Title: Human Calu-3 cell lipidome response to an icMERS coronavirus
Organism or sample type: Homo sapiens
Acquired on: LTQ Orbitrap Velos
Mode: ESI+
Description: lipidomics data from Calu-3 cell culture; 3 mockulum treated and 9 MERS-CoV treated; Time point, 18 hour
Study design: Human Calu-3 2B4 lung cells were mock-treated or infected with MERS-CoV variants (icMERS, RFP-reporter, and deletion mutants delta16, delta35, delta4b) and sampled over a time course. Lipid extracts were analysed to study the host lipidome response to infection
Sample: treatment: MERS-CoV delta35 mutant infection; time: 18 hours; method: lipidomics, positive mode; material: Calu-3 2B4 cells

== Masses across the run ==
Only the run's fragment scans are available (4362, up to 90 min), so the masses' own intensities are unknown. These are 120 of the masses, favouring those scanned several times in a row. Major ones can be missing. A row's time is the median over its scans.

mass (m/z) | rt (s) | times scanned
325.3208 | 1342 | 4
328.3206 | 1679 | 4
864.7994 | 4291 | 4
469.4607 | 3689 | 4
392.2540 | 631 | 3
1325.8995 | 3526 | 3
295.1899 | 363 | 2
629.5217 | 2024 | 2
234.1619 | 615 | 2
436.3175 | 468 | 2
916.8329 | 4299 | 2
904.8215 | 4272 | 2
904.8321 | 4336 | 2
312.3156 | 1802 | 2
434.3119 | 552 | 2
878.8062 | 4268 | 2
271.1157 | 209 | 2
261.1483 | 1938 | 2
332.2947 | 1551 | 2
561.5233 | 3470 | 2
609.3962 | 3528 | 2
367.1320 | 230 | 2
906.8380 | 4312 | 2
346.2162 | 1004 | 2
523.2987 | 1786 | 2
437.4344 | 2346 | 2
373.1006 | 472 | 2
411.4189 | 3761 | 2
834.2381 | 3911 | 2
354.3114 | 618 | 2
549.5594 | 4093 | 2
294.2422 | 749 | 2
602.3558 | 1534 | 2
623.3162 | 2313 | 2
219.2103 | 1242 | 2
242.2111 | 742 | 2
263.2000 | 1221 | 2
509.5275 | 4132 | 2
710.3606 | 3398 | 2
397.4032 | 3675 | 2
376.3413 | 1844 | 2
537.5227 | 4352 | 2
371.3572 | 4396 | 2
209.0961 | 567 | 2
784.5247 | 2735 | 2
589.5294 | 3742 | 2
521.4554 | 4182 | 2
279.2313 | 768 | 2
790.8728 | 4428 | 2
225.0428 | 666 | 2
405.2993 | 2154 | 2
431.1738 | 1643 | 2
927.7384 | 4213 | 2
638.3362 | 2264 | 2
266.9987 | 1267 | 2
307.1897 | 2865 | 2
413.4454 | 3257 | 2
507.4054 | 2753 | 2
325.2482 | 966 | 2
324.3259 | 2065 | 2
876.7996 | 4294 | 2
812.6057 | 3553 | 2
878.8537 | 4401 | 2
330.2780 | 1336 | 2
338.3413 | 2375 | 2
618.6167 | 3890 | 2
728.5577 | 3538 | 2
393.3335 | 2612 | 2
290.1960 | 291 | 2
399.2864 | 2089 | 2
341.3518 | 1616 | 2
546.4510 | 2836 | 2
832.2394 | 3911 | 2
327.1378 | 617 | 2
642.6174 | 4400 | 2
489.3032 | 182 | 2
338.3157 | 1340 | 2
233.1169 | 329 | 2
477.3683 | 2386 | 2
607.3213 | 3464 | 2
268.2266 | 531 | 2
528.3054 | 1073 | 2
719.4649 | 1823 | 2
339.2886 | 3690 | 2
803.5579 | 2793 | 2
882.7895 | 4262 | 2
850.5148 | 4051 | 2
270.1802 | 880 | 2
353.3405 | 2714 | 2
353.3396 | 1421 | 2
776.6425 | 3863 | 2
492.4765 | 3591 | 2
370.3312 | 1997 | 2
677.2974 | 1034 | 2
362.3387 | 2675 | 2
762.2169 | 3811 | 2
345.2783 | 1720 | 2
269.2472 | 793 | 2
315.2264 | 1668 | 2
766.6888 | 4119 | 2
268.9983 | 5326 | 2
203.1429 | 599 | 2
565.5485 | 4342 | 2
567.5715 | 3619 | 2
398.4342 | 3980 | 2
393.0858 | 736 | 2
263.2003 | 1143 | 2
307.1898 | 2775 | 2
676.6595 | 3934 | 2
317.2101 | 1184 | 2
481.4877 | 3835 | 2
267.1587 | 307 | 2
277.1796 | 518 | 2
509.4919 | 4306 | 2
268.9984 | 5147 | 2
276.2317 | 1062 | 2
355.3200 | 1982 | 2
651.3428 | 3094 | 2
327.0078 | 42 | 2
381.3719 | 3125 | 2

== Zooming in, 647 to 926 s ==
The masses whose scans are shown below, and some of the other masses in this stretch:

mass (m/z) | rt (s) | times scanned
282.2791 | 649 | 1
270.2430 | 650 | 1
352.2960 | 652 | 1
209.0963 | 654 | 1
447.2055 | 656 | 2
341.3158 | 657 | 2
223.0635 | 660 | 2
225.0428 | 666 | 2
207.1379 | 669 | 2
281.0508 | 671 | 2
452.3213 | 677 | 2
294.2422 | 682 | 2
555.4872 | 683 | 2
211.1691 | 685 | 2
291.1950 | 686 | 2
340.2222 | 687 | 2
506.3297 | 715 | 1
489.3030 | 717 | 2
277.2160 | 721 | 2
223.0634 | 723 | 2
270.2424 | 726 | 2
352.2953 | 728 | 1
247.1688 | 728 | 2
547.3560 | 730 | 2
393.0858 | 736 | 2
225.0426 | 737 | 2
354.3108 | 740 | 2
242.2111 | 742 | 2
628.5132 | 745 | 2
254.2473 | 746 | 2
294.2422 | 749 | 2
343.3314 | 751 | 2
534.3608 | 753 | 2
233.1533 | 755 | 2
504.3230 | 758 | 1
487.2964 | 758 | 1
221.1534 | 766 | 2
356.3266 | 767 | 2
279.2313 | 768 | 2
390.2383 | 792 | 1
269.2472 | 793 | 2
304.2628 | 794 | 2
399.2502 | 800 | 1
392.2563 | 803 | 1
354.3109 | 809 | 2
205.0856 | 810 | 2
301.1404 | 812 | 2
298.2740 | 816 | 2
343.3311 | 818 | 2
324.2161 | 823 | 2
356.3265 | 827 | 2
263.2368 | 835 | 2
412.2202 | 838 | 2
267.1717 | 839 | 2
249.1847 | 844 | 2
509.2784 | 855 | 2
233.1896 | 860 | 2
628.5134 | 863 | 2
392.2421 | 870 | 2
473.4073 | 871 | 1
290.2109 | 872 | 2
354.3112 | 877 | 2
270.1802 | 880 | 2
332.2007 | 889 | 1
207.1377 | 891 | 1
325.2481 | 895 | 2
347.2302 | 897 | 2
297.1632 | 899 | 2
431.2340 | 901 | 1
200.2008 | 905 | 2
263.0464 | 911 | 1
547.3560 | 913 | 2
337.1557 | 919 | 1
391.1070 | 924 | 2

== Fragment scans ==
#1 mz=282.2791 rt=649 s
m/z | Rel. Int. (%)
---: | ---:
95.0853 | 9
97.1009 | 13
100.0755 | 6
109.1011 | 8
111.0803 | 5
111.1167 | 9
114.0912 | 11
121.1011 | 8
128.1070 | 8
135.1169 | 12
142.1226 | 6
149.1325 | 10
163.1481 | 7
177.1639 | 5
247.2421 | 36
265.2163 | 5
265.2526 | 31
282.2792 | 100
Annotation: Tentatively the lipid FA 18:1 amide (C18H35NO, [M+H]+). Estimated probability 0.61.
Fragment ions: 95.0853: C7H11+ | 97.1009: C7H13+ | 100.0755: C5H10NO+ | 109.1011: C8H13+ | 111.0803: C7H11O+ | 111.1167: C8H15+ | 114.0912: C6H12NO+ | 121.1011: C9H13+ | 128.1070: C7H14NO+ | 135.1169: C10H15+ | 142.1226: C8H16NO+ | 149.1325: C11H17+ | 247.2421: C18H31+ loss of H2O + NH3 | 265.2526: C18H33O+ loss of NH3 | 282.2792: precursor

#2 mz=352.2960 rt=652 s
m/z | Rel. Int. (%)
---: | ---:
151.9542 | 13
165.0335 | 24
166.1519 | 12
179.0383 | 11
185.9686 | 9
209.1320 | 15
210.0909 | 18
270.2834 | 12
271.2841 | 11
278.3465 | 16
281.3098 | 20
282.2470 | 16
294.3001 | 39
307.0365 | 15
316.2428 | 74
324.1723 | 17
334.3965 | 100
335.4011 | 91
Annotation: Ion formula probably C20H38N3O2+. This scan alone may not settle the call. Much of the strong signal is not assigned to this ion.

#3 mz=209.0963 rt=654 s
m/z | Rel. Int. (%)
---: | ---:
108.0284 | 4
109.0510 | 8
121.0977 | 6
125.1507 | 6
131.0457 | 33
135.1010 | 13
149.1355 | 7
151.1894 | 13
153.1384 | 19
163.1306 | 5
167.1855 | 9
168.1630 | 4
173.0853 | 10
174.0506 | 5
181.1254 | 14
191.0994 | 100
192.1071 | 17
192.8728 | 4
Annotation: Ion formula probably C15H13O+. This scan alone may not settle the call. Much of the strong signal is not assigned to this ion.

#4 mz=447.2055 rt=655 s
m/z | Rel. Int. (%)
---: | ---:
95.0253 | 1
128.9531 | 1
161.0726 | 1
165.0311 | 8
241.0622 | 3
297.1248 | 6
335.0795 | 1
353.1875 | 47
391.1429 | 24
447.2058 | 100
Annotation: Mass differences fit C4H8 to 391.1429. Formula candidates: C21H37O6P2+, score 0.39.

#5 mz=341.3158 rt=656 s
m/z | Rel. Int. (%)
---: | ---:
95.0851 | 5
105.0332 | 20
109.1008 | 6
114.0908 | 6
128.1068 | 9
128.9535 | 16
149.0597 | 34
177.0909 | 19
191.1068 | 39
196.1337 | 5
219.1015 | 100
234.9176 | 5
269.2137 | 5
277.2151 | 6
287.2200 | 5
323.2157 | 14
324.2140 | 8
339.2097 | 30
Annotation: Fragments with one fitting formula: 128.1068 C7H14NO+, 109.1008 C8H13+, 95.0851 C7H11+.

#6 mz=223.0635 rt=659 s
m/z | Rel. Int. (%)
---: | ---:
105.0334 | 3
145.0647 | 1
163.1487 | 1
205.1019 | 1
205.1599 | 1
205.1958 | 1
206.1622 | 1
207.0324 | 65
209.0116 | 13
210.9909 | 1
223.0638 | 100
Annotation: Reads as siloxane background ion. Estimated probability 0.95.

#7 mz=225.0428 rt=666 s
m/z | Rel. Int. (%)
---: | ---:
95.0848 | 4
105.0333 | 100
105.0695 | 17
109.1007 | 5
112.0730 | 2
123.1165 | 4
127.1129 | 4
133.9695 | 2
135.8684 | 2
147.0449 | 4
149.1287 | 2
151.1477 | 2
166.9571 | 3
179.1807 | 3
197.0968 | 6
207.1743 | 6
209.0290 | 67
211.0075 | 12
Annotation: Fragments with one fitting formula: 105.0695 C8H9+.

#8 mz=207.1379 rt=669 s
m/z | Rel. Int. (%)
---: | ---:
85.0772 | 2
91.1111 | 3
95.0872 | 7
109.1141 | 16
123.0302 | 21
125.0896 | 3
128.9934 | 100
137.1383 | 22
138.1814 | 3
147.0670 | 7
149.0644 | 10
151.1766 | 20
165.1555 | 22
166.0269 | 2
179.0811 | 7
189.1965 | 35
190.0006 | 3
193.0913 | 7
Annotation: Composition C13H19O2+; not identified further. This scan alone may not settle the call. Much of the strong signal is not assigned to this ion.

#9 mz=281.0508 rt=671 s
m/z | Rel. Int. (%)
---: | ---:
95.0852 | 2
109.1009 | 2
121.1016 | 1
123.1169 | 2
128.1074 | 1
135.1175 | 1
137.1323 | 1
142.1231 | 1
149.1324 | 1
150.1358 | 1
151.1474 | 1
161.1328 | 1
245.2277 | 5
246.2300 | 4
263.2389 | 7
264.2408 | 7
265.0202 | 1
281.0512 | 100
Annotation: Not annotated.

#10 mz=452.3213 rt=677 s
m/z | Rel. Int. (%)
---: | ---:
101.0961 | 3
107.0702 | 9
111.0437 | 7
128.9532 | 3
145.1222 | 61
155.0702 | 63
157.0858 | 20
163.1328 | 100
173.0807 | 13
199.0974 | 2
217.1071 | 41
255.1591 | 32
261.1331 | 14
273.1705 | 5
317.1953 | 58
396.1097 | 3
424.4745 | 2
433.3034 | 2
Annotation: [M+NH4]+ of C22H42O8, probably Bis[2-(2-butoxyethoxy)ethyl] hexandioate, CCCCOCCOCCOC(=O)CCCCC(=O)OCCOCCOCCCC. Estimated probability 0.72.
Possible structures for C22H42O8 [M+NH4]+ (probability): Bis[2-(2-butoxyethoxy)ethyl] hexandioate, CCCCOCCOCCOC(=O)CCCCC(=O)OCCOCCOCCCC, p=0.72 | bis[2-[2-(2-methylpropoxy)ethoxy]ethyl] hexanedioate, CC(C)COCCOCCOC(=O)CCCCC(=O)OCCOCCOCC(C)C, p=0.07 | bis[2-(2-butoxyethoxy)ethyl] 3-methylpentanedioate, CCCCOCCOCCOC(=O)CC(C)CC(=O)OCCOCCOCCCC, p=0.03 | not listed, p=0.18
Fragment ions: 107.0702: C4H11O3+ | 111.0437: C6H7O2+ | 145.1222: C8H17O2+ (*CCOCCOCCCC) | 155.0702: C8H11O3+ | 157.0858: C8H13O3+ | 163.1328: C8H19O3+ (*OCCOCCOCCCC) | 173.0807: C8H13O4+ | 217.1071: C10H17O5+

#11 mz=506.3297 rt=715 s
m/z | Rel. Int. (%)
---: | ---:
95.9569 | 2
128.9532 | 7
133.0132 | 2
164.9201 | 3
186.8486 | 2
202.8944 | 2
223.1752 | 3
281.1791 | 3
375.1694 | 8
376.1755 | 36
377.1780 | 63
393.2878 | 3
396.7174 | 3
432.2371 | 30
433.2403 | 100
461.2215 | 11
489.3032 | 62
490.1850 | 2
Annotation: Mass differences fit NH3 to 489.3032. Formula candidates: C29H48NO4S+, score 0.33.

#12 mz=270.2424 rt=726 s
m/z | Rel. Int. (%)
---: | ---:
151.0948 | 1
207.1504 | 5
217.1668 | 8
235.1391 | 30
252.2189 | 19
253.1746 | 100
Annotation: Composition C16H32NO2+; not identified further. Much of the strong signal is not assigned to this ion.

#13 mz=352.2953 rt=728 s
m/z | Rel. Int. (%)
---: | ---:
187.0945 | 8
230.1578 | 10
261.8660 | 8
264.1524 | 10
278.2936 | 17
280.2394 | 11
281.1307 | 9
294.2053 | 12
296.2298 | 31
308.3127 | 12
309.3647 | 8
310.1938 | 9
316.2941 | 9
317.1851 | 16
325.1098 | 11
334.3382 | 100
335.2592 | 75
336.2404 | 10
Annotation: Ion formula probably C20H38N3O2+. This scan alone may not settle the call. Much of the strong signal is not assigned to this ion.

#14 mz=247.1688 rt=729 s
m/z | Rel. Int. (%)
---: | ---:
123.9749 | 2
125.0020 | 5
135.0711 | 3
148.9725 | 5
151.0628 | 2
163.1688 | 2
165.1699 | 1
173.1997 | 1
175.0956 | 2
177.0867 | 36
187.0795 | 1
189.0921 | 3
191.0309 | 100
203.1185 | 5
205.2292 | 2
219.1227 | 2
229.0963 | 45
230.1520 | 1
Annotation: Composition C16H23O2+; not identified further. This scan alone may not settle the call. Much of the strong signal is not assigned to this ion.

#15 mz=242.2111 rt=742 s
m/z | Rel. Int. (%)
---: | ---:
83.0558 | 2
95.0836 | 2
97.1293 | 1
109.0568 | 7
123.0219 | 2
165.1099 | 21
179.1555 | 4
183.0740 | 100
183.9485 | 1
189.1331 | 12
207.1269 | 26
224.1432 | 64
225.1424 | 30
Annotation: Composition C14H28NO2+; not identified further. This scan alone may not settle the call. Much of the strong signal is not assigned to this ion.

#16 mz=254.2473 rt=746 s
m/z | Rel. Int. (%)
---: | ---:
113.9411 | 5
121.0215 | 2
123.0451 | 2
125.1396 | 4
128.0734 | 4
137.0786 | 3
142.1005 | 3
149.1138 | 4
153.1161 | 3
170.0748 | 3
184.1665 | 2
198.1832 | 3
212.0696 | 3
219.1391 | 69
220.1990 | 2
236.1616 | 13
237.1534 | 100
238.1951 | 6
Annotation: Composition C16H32NO+; not identified further. This scan alone may not settle the call. Much of the strong signal is not assigned to this ion.

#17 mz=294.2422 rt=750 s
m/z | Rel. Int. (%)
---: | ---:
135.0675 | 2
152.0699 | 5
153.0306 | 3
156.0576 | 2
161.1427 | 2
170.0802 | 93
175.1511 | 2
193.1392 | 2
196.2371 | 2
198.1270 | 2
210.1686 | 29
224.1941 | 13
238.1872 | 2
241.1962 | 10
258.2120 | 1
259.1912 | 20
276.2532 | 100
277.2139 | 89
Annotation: Ion formula probably C18H32NO2+. Much of the strong signal is not assigned to this ion.

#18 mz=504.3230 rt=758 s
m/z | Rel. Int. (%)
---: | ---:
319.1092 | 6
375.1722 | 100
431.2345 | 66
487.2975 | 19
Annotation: Ion formula probably C29H47NO4P+. Estimated probability 0.59.
Possible structures for C29H43O4P [M+NH4]+ (probability): CC(C)(C)c1cc2c(c(C(C)(C)C)c1)OP(=O)(O)Oc1c(cc(C(C)(C)C)cc1C(C)(C)C)C2, p=0.47 | not listed, p=0.53
Fragment ions: 319.1092: C17H20O4P+ | 375.1722: C21H28O4P+ | 431.2345: C25H36O4P+ loss of C4H11N | 487.2975: C29H44O4P+ loss of NH3

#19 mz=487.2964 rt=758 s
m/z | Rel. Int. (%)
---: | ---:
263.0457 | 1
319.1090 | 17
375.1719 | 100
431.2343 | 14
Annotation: Tentatively CC(C)(C)c1cc2c(c(C(C)(C)C)c1)OP(=O)(O)Oc1c(cc(C(C)(C)C)cc1C(C)(C)C)C2 (C29H43O4P, [M+H]+). Estimated probability 0.54.
Possible structures for C29H43O4P [M+H]+ (probability): CC(C)(C)c1cc2c(c(C(C)(C)C)c1)OP(=O)(O)Oc1c(cc(C(C)(C)C)cc1C(C)(C)C)C2, p=0.54 | CC(C)(C)c1ccc2c(C(C)(C)C)c1Cc1c(C(C)(C)C)ccc(c1C(C)(C)C)OP(=O)(O)O2, p=0.04 | COP1(=O)Oc2c(cc(C(C)(C)C)cc2C(C)(C)C)-c2cc(C(C)(C)C)cc(C(C)(C)C)c2O1, p=0.04 | CC(C)(C)c1cc2c(c(C(C)(C)C)c1)Cc1c(cc(C(C)(C)C)cc1C(C)(C)C)OP(=O)(O)O2, p=0.04 | not listed, p=0.34
Fragment ions: 319.1090: C17H20O4P+ | 375.1719: C21H28O4P+ | 431.2343: C25H36O4P+ loss of C4H8

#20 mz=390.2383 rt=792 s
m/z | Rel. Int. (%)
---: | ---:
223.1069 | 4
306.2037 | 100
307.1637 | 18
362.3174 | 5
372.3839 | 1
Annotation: Composition C21H32N3O4+; not identified further. This scan alone may not settle the call.

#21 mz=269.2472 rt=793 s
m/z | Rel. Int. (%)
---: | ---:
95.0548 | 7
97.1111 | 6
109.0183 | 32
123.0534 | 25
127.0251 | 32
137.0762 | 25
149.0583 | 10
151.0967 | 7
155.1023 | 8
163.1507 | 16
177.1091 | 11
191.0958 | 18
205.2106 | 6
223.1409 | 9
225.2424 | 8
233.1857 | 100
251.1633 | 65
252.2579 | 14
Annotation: Composition C17H33O2+; not identified further. This scan alone may not settle the call. Much of the strong signal is not assigned to this ion.

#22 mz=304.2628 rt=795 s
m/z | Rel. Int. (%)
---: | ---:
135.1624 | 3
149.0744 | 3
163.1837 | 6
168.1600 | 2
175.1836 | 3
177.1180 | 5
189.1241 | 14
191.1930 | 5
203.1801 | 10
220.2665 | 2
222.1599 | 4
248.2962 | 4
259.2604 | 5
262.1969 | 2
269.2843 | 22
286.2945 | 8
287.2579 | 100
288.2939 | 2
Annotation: Ion formula probably C20H34NO+. Much of the strong signal is not assigned to this ion.

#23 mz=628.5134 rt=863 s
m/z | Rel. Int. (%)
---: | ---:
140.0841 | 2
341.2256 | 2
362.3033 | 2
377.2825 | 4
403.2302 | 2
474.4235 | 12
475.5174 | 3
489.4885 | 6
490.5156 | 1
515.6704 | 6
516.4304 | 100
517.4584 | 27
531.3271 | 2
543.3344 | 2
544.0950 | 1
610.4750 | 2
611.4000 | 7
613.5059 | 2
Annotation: Ion formula probably C36H70NO7+.

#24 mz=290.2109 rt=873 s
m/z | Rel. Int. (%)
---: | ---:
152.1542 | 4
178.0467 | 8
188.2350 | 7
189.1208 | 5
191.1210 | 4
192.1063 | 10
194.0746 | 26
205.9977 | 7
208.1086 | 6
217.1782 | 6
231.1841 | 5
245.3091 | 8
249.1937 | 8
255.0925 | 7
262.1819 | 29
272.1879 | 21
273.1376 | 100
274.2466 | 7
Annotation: Ion formula probably C18H28NO2+. Much of the strong signal is not assigned to this ion.

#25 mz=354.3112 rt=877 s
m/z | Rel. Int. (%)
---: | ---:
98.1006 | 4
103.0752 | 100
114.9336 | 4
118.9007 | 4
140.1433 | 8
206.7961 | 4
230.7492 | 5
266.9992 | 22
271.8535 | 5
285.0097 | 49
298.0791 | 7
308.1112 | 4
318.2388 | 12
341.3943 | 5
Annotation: Reads as siloxane background ion. Estimated probability 0.95.

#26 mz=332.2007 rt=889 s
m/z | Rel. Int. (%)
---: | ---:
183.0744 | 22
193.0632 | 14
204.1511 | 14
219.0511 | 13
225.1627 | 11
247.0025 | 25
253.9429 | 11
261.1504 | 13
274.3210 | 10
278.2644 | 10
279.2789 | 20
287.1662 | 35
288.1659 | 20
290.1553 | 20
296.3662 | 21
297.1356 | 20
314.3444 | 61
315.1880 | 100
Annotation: Mass differences fit C3H6 to 290.1553.

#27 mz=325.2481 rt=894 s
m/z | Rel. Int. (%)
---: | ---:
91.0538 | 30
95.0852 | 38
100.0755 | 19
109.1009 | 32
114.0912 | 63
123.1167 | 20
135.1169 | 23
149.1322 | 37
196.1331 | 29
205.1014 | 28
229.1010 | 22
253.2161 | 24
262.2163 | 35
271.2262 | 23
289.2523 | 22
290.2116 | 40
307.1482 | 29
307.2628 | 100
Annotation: Ion formula probably C18H33N2O3+. This scan alone may not settle the call. Estimated probability 0.79.
Fragment ions: 91.0538: C7H7+ | 95.0852: C7H11+ | 100.0755: C5H10NO+ | 109.1009: C8H13+ | 114.0912: C6H12NO+ | 123.1167: C9H15+ | 135.1169: C10H15+ | 149.1322: C11H17+ | 196.1331: C11H18NO2+ | 253.2161: C16H29O2+ loss of C2H4N2O | 262.2163: C17H28NO+ loss of CH5NO2 | 271.2262: C16H31O3+ loss of C2H2N2 | 290.2116: C18H28NO2+ loss of H2O + NH3

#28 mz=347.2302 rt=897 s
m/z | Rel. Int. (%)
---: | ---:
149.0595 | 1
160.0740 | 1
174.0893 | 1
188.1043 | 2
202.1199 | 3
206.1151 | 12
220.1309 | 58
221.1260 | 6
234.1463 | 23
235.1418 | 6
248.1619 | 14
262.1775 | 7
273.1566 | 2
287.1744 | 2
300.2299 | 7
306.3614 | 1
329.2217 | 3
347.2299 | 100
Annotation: Ion formula probably C18H32N2NaO3+. Estimated probability 0.56.
Fragment ions: 202.1199: C11H17NNaO+ | 206.1151: C10H17NNaO2+ | 220.1309: C11H19NNaO2+ | 221.1260: C10H18N2NaO2+ | 234.1463: C12H21NNaO2+ | 235.1418: C11H20N2NaO2+ | 248.1619: C13H23NNaO2+ loss of C5H9NO | 262.1775: C14H25NNaO2+ loss of C4H7NO | 347.2299: precursor

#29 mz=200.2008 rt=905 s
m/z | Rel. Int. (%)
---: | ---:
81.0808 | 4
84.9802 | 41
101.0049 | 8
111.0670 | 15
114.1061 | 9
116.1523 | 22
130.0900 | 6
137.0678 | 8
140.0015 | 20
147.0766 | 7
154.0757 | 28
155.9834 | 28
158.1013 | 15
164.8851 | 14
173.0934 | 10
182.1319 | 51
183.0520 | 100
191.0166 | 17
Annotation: Ion formula probably C12H26NO+. This scan alone may not settle the call. Much of the strong signal is not assigned to this ion.

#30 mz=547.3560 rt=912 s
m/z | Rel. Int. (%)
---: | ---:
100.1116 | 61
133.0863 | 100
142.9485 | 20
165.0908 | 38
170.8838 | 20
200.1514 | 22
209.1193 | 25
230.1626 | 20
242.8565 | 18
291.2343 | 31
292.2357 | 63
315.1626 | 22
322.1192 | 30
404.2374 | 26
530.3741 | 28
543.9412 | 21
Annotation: Fragments with one fitting formula: 133.0863 C6H13O3+, 100.1116 C6H14N+. Commonly read as 133.0863 (polyethylene glycol unit), though other structures fit. Formula candidates: C31H51N2O4S+, score 0.38.

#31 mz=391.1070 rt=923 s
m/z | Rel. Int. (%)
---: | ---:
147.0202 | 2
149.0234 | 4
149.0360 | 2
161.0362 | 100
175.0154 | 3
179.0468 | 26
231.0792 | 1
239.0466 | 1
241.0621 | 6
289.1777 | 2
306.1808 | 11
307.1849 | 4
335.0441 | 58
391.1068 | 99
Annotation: Reads as metal adduct ion. Estimated probability 0.65.

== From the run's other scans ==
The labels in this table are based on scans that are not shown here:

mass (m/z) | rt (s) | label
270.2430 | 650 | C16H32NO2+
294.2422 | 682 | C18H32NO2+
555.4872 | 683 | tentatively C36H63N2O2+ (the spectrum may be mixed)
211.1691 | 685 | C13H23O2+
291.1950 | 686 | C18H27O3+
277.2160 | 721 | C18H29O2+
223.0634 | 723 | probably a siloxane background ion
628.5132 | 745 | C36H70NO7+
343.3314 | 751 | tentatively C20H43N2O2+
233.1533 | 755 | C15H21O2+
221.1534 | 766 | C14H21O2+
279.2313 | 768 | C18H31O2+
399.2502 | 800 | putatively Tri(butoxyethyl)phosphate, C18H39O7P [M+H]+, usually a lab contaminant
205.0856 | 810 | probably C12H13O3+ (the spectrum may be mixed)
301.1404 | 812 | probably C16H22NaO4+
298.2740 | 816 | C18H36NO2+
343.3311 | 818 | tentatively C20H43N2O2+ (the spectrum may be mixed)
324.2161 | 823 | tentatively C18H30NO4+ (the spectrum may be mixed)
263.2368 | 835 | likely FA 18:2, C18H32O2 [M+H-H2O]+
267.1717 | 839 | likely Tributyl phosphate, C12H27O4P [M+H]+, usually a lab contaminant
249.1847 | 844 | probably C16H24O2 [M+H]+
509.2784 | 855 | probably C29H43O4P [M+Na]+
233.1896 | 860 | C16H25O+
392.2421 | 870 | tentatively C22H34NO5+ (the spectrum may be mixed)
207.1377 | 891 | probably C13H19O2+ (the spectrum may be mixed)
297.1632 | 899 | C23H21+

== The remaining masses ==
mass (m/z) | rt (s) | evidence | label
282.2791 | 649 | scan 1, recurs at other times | tentatively FA 18:1 amide, C18H35NO [M+H]+, usually a lab contaminant (perhaps background, or a peak's tail)
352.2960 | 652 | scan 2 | tentatively C20H38N3O2+ (the spectrum may be mixed)
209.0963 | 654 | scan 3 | tentatively C15H13O+ (the spectrum may be mixed)
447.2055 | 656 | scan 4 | not assigned
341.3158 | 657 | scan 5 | not assigned
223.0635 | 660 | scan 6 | probably a siloxane background ion
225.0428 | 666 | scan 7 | not assigned
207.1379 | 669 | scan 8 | probably C13H19O2+ (the spectrum may be mixed)
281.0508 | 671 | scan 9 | not assigned
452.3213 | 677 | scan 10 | likely Bis[2-(2-butoxyethoxy)ethyl] hexandioate, C22H42O8 [M+NH4]+, usually a lab contaminant
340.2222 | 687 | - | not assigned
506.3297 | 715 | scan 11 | not assigned
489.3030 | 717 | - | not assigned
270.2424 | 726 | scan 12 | probably C16H32NO2+ (the spectrum may be mixed)
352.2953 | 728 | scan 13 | tentatively C20H38N3O2+ (the spectrum may be mixed)
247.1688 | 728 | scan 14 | probably C16H23O2+ (the spectrum may be mixed)
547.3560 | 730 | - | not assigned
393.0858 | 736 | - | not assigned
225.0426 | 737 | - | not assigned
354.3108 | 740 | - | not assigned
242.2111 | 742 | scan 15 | probably C14H28NO2+ (the spectrum may be mixed)
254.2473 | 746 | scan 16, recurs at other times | probably C16H32NO+ (the spectrum may be mixed) (perhaps background, or a peak's tail)
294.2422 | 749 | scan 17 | tentatively C18H32NO2+ (the spectrum may be mixed)
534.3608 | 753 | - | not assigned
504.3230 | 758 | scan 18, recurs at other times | tentatively C29H47NO4P+ (perhaps background, or a peak's tail)
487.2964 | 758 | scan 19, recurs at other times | tentatively CC(C)(C)c1cc2c(c(C(C)(C)C)c1)OP(=O)(O)Oc1c(cc(C(C)(C)C)cc1C(C)(C)C)C2, C29H43O4P [M+H]+, usually a lab contaminant (perhaps background, or a peak's tail)
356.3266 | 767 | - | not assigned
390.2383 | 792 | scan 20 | probably C21H32N3O4+
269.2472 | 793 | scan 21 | probably C17H33O2+ (the spectrum may be mixed)
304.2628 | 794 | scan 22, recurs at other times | tentatively C20H34NO+ (the spectrum may be mixed) (perhaps background, or a peak's tail)
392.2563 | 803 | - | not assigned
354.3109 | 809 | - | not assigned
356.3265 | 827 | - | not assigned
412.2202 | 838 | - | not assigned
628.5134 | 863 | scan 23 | tentatively C36H70NO7+
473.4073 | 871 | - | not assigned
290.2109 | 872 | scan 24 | tentatively C18H28NO2+ (the spectrum may be mixed)
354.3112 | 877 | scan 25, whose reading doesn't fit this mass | not assigned
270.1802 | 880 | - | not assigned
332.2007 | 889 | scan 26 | not assigned
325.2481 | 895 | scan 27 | tentatively C18H33N2O3+
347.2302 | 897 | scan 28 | tentatively C18H32N2NaO3+
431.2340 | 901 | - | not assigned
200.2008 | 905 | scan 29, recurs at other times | tentatively C12H26NO+ (the spectrum may be mixed) (perhaps background, or a peak's tail)
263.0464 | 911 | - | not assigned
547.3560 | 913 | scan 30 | not assigned
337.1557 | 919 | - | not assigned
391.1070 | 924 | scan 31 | probably a metal adduct ion